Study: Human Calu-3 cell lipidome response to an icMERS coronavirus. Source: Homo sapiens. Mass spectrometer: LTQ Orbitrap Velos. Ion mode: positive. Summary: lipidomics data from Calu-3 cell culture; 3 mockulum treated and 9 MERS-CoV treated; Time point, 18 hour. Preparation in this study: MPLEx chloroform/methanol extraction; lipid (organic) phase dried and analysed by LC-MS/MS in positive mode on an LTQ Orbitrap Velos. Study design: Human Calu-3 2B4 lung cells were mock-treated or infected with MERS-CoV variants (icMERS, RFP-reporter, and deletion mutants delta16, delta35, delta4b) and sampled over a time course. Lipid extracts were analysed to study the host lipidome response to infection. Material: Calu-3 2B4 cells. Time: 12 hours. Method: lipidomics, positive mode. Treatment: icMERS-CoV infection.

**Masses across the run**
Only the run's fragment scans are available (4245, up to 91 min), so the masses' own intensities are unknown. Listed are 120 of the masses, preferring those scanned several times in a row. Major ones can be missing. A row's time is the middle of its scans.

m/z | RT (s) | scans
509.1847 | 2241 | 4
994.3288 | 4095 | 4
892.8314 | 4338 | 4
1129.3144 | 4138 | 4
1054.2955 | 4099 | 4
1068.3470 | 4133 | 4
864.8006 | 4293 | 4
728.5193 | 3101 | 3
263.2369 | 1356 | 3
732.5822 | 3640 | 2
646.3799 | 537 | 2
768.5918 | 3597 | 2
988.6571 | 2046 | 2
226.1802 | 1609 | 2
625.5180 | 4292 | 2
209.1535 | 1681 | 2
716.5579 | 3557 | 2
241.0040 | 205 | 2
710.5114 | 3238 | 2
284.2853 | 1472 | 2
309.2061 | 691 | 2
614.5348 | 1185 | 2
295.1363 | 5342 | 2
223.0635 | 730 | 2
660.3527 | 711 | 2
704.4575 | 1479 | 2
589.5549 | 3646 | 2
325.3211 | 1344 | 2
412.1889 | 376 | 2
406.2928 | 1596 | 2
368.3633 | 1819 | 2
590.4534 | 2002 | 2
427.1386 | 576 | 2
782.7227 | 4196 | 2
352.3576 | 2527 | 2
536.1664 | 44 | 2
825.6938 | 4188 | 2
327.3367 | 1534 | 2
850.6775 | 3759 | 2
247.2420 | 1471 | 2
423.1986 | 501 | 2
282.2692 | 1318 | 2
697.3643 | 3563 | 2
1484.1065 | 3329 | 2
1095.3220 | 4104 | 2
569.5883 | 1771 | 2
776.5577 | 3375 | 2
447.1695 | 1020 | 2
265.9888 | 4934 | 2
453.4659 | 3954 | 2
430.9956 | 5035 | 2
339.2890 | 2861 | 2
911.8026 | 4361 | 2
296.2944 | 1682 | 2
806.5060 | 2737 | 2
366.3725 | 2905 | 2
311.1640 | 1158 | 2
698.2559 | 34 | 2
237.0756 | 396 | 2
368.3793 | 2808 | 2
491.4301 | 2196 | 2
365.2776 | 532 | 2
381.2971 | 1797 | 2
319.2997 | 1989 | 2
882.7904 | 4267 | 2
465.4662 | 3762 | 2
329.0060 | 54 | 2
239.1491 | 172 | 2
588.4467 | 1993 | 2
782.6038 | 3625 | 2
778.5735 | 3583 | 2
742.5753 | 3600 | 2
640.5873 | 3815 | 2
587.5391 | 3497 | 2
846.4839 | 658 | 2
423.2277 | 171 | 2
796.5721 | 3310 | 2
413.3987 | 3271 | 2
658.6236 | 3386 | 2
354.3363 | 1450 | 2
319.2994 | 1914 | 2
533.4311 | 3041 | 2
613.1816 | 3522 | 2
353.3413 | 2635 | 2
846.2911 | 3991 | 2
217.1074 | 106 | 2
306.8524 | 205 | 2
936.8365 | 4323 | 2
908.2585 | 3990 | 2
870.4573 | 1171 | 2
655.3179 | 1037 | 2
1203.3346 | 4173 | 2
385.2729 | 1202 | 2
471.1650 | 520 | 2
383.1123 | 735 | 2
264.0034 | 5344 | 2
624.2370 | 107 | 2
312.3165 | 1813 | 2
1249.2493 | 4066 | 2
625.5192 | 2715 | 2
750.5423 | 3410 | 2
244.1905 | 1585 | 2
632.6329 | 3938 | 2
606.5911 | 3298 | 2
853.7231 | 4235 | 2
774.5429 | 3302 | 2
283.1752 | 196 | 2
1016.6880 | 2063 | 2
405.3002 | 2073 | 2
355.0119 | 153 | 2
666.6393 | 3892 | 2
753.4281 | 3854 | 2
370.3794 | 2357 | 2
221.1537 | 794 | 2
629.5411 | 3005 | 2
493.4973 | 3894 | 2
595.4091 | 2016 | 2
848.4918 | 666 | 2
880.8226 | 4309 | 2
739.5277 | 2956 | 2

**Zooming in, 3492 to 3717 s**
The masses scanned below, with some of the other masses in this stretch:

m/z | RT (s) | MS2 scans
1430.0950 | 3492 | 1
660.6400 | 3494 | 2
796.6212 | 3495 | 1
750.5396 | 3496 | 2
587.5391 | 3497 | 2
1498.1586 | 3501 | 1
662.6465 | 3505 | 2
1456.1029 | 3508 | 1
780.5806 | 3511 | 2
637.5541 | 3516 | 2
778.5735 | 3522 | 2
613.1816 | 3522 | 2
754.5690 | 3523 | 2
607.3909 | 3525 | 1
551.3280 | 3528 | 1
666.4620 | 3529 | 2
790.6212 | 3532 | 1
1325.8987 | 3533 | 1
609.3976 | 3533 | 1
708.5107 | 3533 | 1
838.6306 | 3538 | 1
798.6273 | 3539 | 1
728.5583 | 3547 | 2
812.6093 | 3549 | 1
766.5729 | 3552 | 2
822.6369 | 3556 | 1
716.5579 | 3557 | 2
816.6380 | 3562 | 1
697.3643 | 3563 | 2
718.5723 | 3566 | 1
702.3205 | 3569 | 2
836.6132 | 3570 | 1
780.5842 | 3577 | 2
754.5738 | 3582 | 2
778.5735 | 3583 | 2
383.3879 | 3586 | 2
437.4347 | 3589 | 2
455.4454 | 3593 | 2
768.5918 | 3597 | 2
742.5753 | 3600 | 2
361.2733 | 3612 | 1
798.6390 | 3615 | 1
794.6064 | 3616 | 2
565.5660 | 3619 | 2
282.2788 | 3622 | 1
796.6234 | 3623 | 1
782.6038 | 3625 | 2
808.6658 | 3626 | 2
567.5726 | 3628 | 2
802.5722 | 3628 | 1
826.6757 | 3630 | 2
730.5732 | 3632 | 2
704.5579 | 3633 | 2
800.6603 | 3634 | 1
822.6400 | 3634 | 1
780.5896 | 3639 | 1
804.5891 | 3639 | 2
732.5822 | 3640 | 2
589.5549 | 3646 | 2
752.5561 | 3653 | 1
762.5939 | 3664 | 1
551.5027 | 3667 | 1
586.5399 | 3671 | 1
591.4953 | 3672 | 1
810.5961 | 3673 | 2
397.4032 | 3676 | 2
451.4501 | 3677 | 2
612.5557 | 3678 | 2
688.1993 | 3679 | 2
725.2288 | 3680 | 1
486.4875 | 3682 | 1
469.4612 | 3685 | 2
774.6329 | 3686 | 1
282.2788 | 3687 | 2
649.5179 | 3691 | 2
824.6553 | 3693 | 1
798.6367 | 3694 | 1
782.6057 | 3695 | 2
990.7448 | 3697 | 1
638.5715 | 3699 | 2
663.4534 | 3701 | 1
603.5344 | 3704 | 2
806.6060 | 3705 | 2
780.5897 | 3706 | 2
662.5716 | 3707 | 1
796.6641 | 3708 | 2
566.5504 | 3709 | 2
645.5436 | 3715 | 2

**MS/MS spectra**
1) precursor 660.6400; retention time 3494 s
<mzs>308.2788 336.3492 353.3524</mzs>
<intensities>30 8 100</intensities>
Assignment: Ion formula probably C42H82N3O2+. This scan alone may not settle the call.
Fragment ions: 353.3524 = C22H45N2O+
Structure candidates, most likely first: dimethyl-bis[2-[[(Z)-octadec-9-enoyl]amino]ethyl]azanium, CCCCCCCCC=CCCCCCCCC(=O)NCC[N+](C)(C)CCNC(=O)CCCCCCCC=CCCCCCCCC as [M]+: 0.15; CCCCCCCCC=CCCCCCCCC(=O)NCCN(CC)CCNC(=O)CCCCCCCC=CCCCCCCCC as [M+H]+: 0.03; something else: 0.82

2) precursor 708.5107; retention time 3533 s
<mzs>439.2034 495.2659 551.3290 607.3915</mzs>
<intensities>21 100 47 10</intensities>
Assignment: Formula candidates: C44H71NO4P+ 0.16. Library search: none.

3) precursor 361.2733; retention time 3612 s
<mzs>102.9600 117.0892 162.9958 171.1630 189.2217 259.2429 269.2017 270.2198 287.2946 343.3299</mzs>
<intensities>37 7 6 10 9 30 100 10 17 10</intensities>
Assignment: Ion formula probably C23H37O3+. Some main peaks are unassigned, so the spectrum may be mixed.

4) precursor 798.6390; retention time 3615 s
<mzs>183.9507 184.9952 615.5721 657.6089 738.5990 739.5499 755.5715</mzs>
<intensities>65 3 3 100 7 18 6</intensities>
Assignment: Ion formula probably C46H89NO7P+. This scan alone may not settle the call.

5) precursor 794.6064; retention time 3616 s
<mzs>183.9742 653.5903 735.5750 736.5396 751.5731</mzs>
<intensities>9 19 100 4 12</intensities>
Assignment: The ion is C46H85NO7P+. This scan alone may not settle the call.

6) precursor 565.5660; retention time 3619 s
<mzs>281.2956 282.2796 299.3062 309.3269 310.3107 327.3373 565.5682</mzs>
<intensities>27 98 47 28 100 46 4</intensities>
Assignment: [M+H]+ of C36H72N2O2; probably N-[2-(hexadecanoylamino)ethyl]octadecanamide, CCCCCCCCCCCCCCCCCC(=O)NCCNC(=O)CCCCCCCCCCCCCCC or a near isomer. Likely class: Fatty Acyls.
Fragment ions: 281.2956 = C18H37N2+; 282.2796 = C18H36NO+; 299.3062 = C18H39N2O+; 309.3269 = C20H41N2+; 310.3107 = C20H40NO+; 327.3373 = C20H43N2O+; 565.5682 = C36H73N2O2+ (precursor)

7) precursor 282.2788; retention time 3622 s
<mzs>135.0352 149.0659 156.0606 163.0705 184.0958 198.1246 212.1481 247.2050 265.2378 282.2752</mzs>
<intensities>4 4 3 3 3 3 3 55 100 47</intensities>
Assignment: The ion is C18H36NO+. This scan alone may not settle the call.

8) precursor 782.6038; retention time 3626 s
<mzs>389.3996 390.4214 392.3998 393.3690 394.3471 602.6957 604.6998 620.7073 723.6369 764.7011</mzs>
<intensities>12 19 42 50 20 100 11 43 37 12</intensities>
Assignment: Ion formula probably C45H85NO7P+. This scan alone may not settle the call.

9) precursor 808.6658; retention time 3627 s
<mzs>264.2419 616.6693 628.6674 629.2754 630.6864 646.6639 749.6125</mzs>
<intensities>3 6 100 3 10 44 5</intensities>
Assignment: The ion is C48H90NO8+. This scan alone may not settle the call.

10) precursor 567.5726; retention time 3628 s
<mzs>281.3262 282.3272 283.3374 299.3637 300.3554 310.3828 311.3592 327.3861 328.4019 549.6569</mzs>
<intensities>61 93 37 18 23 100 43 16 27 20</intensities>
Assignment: Ion formula probably C36H73N2O2+. The selected precursor is its M+2 isotope peak.

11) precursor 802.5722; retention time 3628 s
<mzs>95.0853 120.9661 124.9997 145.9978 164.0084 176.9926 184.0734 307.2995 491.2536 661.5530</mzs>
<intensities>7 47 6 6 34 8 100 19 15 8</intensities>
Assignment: Ion formula probably C45H82NNaO7P+.
Fragment ions: 95.0853 = C7H11+; 145.9978 = C2H6NNaO3P+; 164.0084 = C2H8NNaO4P+; 176.9926 = C3H7NaO5P+; 307.2995 = C21H39O+; 491.2536 = C25H41NaO6P+; 661.5530 = C43H74NaO3+

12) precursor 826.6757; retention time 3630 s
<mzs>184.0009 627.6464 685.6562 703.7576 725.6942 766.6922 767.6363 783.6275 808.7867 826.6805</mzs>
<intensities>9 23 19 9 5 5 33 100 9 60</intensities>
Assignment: Ion formula probably C48H92NO9+. This scan alone may not settle the call.

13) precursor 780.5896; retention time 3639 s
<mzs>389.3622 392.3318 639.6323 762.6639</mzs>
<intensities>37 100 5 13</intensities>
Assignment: Ion formula probably C45H83NO7P+.
Fragment ions: 389.3622 = C23H49O4+; 392.3318 = C28H42N+

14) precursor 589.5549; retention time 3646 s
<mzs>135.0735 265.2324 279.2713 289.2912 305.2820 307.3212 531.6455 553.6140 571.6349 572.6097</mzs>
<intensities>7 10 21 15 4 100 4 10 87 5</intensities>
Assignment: The ion is C39H73O3+. This scan alone may not settle the call. Some main peaks are unassigned, so the spectrum may be mixed.

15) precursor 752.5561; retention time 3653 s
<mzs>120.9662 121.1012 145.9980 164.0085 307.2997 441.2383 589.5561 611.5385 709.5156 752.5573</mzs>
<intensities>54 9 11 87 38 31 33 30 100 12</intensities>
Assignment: Likely the lipid PE O-36:2 (C41H80NO7P, [M+Na]+). This ion alone may not settle the call.
Fragment ions: 121.1012 = C9H13+; 145.9980 = C2H6NNaO3P+; 164.0085 = C2H8NNaO4P+; 307.2997 = C21H39O+; 441.2383 = C21H39NaO6P+; 589.5561 = C39H73O3+; 611.5385 = C39H72NaO3+; 709.5156 = C39H75NaO7P+ (C2H5N lost); 752.5573 = C41H80NNaO7P+ (precursor)

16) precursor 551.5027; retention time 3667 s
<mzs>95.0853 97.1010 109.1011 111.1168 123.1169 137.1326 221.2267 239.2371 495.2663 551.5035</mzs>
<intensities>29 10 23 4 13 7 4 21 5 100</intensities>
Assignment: The ion is C35H67O4+.
Fragment ions: 95.0853 = C7H11+; 97.1010 = C7H13+; 109.1011 = C8H13+; 111.1168 = C8H15+; 123.1169 = C9H15+; 137.1326 = C10H17+; 221.2267 = C16H29+; 239.2371 = C16H31O+; 551.5035 = C35H67O4+ (precursor)

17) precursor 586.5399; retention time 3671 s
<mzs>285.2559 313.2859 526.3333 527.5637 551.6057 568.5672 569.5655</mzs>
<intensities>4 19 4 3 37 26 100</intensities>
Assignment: Ion formula probably C35H72NO5+. Some main peaks are unassigned, so the spectrum may be mixed.

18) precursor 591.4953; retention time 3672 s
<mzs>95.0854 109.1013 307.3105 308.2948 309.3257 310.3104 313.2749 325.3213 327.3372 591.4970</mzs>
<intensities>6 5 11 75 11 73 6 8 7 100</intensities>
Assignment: Ion formula probably C35H68NaO5+. Some main peaks are unassigned, so the spectrum may be mixed.

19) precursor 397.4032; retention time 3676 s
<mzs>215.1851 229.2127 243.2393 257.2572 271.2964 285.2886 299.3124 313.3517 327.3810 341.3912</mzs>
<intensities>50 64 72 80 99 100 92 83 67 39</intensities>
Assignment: Ion formula probably C26H53O2+. This scan alone may not settle the call. Some main peaks are unassigned, so the spectrum may be mixed.

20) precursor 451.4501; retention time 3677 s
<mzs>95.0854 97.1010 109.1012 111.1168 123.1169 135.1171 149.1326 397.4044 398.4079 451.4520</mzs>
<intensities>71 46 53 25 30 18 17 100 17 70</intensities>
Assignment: Formula candidates: C30H59O2+ 0.87. Assuming C30H59O2+: fragment formulas: 397.4044 C26H53O2+, 149.1326 C11H17+, 135.1171 C10H15+, 123.1169 C9H15+, 111.1168 C8H15+, 109.1012 C8H13+, 97.1010 C7H13+, 95.0854 C7H11+. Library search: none.

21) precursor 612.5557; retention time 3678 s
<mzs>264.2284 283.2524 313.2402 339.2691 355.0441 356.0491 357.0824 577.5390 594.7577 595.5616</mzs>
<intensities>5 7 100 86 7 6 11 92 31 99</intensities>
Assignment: The ion is C37H74NO5+. This scan alone may not settle the call. Some main peaks are unassigned, so the spectrum may be mixed.

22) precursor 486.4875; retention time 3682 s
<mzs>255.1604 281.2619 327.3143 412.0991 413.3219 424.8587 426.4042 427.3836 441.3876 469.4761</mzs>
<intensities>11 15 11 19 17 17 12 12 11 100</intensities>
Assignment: Ion formula probably C30H64NO3+.

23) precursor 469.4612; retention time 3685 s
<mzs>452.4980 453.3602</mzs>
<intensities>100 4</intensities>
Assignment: Ion formula probably C30H61O3+. This scan alone may not settle the call.

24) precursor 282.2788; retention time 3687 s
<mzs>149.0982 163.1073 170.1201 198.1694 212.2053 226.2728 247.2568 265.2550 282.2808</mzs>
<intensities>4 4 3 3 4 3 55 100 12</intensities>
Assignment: Ion formula probably C18H36NO+.

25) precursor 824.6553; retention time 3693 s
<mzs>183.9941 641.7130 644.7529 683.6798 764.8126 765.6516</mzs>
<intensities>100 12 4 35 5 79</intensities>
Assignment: Ion formula probably C48H91NO7P+. This scan alone may not settle the call.
Fragment ions: 765.6516 = C47H90O5P+ (CHNO2 lost)

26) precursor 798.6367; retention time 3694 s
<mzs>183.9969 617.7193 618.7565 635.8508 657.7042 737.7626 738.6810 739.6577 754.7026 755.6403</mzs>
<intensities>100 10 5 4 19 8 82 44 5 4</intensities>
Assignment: Ion formula probably C46H89NO7P+. This scan alone may not settle the call. Some main peaks are unassigned, so the spectrum may be mixed.

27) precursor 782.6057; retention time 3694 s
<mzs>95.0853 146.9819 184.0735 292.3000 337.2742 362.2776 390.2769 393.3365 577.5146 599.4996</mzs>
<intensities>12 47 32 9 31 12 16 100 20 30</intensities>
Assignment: The ion is C45H85NO7P+. Likely class: Glycerophospholipids. This scan alone may not settle the call.
Fragment ions: 95.0853 = C7H11+; 184.0735 = C5H15NO4P+; 292.3000 = C20H38N+; 337.2742 = C21H37O3+; 390.2769 = C20H41NO4P+; 393.3365 = C25H45O3+

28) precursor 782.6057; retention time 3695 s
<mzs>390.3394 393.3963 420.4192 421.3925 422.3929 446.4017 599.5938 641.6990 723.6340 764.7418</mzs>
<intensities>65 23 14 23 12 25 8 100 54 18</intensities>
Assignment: Ion formula probably C45H85NO7P+.

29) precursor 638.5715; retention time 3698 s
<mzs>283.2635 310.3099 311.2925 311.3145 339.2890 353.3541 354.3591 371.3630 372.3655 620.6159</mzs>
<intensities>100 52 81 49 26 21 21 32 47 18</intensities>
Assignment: The ion is C39H76NO5+.

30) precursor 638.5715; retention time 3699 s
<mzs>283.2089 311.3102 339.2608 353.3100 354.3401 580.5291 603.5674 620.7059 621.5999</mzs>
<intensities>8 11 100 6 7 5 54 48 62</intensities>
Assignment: Ion formula probably C39H76NO5+. This scan alone may not settle the call. Some main peaks are unassigned, so the spectrum may be mixed.

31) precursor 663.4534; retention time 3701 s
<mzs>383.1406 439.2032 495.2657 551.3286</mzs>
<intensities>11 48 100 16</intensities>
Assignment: [M+H]+ of C42H63O4P; probably Tris(2,4-di-tert-butylphenyl)phosphate, CC(C)(C)c1ccc(OP(=O)(Oc2ccc(C(C)(C)C)cc2C(C)(C)C)Oc2ccc(C(C)(C)C)cc2C(C)(C)C)c(C(C)(C)C)c1 or a near isomer.
Fragment ions: 383.1406 = C22H24O4P+; 439.2032 = C26H32O4P+; 495.2657 = C30H40O4P+; 551.3286 = C34H48O4P+
Structure candidates for C42H63O4P [M+H]+, most likely first: Tris(2,4-di-tert-butylphenyl)phosphate, CC(C)(C)c1ccc(OP(=O)(Oc2ccc(C(C)(C)C)cc2C(C)(C)C)Oc2ccc(C(C)(C)C)cc2C(C)(C)C)c(C(C)(C)C)c1: 0.43; tris(3,5-ditert-butylphenyl) phosphate, CC(C)(C)c1cc(OP(=O)(Oc2cc(C(C)(C)C)cc(C(C)(C)C)c2)Oc2cc(C(C)(C)C)cc(C(C)(C)C)c2)cc(C(C)(C)C)c1: 0.03; something else: 0.54

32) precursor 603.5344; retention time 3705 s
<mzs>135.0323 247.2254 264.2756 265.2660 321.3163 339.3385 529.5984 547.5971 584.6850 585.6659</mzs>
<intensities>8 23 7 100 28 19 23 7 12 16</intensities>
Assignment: Ion formula probably C39H71O4+.

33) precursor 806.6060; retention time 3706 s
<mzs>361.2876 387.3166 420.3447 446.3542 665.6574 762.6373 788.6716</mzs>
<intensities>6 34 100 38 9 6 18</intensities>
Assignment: The ion is C47H85NO7P+. This scan alone may not settle the call.

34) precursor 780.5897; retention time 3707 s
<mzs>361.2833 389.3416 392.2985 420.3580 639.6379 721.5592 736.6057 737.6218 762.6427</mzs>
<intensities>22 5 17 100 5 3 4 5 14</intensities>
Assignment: The ion is C45H83NO7P+. This scan alone may not settle the call.

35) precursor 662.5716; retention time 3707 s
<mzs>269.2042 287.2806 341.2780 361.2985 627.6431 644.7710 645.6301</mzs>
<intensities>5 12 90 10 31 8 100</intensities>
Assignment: The ion is C41H76NO5+. This scan alone may not settle the call. Some main peaks are unassigned, so the spectrum may be mixed.

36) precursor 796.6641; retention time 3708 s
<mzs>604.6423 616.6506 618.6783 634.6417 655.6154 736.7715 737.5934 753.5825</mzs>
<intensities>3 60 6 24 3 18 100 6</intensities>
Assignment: The ion is C47H90NO8+. This scan alone may not settle the call.
Fragment ions: 634.6417 = C46H82+•; 737.5934 = C44H81O8+ (C3H9N lost)

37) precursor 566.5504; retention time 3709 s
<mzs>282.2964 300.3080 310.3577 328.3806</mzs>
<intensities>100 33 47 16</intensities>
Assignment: The ion is C36H72NO3+. This scan alone may not settle the call. Some main peaks are unassigned, so the spectrum may be mixed.

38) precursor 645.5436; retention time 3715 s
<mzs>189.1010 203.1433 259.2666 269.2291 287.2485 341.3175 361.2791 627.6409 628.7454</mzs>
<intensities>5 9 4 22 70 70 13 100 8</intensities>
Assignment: Ion formula probably C41H73O5+. This scan alone may not settle the call. Some main peaks are unassigned, so the spectrum may be mixed.

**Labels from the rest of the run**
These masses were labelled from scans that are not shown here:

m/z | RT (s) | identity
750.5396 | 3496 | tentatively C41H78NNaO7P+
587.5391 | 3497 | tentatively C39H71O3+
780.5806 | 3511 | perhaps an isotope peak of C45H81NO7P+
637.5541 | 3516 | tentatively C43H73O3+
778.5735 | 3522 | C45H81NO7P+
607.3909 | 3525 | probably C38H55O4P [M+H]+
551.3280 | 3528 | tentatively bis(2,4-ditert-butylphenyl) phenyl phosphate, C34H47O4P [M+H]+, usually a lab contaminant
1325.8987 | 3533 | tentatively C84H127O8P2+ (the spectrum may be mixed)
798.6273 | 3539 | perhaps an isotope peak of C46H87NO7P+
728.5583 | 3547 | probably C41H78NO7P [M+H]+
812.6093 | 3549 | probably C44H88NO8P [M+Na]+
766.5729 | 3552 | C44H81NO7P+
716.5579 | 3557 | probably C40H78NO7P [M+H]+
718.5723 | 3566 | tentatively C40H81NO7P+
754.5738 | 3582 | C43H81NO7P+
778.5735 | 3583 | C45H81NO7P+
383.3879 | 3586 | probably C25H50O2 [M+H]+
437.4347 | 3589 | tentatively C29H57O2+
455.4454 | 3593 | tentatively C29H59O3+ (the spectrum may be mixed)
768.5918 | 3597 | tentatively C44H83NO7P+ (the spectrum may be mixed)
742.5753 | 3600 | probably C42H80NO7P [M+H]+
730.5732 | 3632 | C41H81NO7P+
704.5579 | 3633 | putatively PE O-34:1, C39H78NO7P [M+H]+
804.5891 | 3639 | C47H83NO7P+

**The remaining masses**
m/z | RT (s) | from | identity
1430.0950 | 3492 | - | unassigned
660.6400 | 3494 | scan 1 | tentatively C42H82N3O2+
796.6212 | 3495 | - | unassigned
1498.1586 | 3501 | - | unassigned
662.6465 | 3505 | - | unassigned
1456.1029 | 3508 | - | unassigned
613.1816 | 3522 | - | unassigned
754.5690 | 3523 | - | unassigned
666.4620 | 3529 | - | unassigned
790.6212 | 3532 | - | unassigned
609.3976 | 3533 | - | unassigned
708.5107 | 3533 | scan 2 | unassigned
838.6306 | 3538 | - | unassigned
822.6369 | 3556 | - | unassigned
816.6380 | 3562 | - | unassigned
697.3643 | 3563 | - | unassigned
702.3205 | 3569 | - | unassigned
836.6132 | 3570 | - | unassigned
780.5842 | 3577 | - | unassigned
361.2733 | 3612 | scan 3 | tentatively C23H37O3+ (the spectrum may be mixed)
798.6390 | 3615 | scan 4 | tentatively C46H89NO7P+
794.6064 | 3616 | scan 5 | probably C46H85NO7P+
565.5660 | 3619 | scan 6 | likely N-[2-(hexadecanoylamino)ethyl]octadecanamide or an isomer, C36H72N2O2 [M+H]+, usually a lab contaminant
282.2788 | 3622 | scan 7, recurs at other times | probably C18H36NO+ (perhaps background, or a peak's tail)
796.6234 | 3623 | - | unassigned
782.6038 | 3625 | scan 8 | tentatively C45H85NO7P+
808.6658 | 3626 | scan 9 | probably C48H90NO8+
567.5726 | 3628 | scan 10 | perhaps an isotope peak of C36H73N2O2+
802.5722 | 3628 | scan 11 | tentatively C45H82NNaO7P+
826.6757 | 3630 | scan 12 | tentatively C48H92NO9+
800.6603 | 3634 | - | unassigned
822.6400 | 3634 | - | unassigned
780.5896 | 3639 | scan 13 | tentatively C45H83NO7P+
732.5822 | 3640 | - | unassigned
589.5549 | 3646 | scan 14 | probably C39H73O3+ (the spectrum may be mixed)
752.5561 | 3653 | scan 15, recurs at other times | likely PE O-36:2, C41H80NO7P [M+Na]+ (perhaps background, or a peak's tail)
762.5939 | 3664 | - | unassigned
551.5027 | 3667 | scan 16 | C35H67O4+
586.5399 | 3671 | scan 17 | tentatively C35H72NO5+ (the spectrum may be mixed)
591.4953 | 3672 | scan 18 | tentatively C35H68NaO5+ (the spectrum may be mixed)
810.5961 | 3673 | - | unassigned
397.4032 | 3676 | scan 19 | tentatively C26H53O2+ (the spectrum may be mixed)
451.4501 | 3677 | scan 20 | unassigned
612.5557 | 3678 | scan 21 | probably C37H74NO5+ (the spectrum may be mixed)
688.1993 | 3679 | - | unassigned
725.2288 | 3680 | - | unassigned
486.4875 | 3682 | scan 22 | tentatively C30H64NO3+
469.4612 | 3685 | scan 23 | tentatively C30H61O3+
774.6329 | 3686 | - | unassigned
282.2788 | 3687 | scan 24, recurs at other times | tentatively C18H36NO+ (perhaps background, or a peak's tail)
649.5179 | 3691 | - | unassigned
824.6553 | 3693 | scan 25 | tentatively C48H91NO7P+
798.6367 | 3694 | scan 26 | tentatively C46H89NO7P+ (the spectrum may be mixed)
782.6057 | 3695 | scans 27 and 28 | probably C45H85NO7P+
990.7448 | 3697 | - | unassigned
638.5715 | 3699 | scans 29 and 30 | probably C39H76NO5+
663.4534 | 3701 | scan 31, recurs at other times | likely Tris(2,4-di-tert-butylphenyl)phosphate or an isomer, C42H63O4P [M+H]+, usually a lab contaminant (perhaps background, or a peak's tail)
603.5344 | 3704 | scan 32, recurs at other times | tentatively C39H71O4+ (perhaps background, or a peak's tail)
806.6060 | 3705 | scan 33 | probably C47H85NO7P+
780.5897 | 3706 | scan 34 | probably C45H83NO7P+
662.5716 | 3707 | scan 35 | probably C41H76NO5+ (the spectrum may be mixed)
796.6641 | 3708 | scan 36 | probably C47H90NO8+
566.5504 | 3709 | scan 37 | probably C36H72NO3+ (the spectrum may be mixed)
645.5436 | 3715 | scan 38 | tentatively C41H73O5+ (the spectrum may be mixed)